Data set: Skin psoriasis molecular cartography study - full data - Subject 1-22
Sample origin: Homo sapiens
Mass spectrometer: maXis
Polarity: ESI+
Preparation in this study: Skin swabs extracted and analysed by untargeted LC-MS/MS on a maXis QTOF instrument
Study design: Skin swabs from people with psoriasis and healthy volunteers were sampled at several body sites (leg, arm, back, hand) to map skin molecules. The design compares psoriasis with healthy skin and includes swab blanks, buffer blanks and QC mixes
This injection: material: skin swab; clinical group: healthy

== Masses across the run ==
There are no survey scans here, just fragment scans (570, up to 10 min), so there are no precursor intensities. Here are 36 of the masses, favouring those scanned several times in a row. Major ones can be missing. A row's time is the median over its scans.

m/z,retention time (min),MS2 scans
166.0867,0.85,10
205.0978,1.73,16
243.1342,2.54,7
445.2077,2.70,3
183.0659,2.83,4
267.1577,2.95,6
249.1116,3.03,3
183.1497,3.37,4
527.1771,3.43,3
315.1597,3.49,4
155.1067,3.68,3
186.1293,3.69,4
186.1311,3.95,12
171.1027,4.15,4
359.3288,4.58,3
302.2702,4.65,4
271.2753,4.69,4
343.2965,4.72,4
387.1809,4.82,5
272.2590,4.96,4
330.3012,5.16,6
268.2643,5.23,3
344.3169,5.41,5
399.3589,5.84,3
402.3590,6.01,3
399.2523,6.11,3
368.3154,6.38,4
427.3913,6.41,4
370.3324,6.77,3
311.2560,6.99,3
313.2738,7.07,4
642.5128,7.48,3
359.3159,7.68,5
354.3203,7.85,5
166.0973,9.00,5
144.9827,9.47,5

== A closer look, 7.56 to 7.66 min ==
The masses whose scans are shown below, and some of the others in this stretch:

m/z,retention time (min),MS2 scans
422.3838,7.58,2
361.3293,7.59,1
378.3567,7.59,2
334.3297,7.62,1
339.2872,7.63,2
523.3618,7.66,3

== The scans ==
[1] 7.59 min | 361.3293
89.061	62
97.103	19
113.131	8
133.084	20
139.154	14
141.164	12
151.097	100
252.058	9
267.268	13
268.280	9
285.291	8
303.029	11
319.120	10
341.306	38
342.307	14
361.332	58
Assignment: Ion formula C21H45O4+; adduct and structure open. A better scan would help confirm this.

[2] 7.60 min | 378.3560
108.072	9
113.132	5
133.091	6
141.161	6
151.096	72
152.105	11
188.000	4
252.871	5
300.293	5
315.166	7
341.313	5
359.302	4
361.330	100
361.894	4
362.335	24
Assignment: Likely formula C21H44O4 ([M+NH4]+, ion C21H48NO4+). A better scan would help confirm this. Confidence 0.89.
Candidates for C21H44O4 [M+NH4]+, with the chance of each: 2-[2-(2-pentadecoxyethoxy)ethoxy]ethanol, CCCCCCCCCCCCCCCOCCOCCOCCO 0.41; CCC(C)CCCCCCCCCCCOCCOCCOCCO (in silico) 0.03; other 0.56
Annotated peaks: 113.132: C8H17+; 151.096: C6H15O4+; 361.330: C21H45O4+

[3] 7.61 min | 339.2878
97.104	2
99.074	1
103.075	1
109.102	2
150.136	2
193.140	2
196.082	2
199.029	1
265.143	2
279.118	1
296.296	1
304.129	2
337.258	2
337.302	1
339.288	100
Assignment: Ion formula probably C21H39O3+. A better scan would help confirm this.

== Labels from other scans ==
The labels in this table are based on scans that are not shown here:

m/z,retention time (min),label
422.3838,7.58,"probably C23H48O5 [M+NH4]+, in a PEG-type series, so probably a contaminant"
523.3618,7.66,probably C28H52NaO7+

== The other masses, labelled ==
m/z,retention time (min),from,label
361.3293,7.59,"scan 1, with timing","probably [M+H]+ of the molecule that gives 378.3567 (C21H44O4), in a PEG-type series, so probably a contaminant"
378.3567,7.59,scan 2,"probably C21H44O4 [M+NH4]+, in a PEG-type series, so probably a contaminant"
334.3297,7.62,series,"likely an ethoxylated polymer, one of a series with steps of C2H4O"
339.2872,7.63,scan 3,tentatively C21H39O3+

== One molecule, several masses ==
- At 7.59 min, 2 masses probably come from one molecule, C21H44O4, in a PEG-type series, so probably a contaminant: 378.3567 [M+NH4]+ and 361.3293 [M+H]+.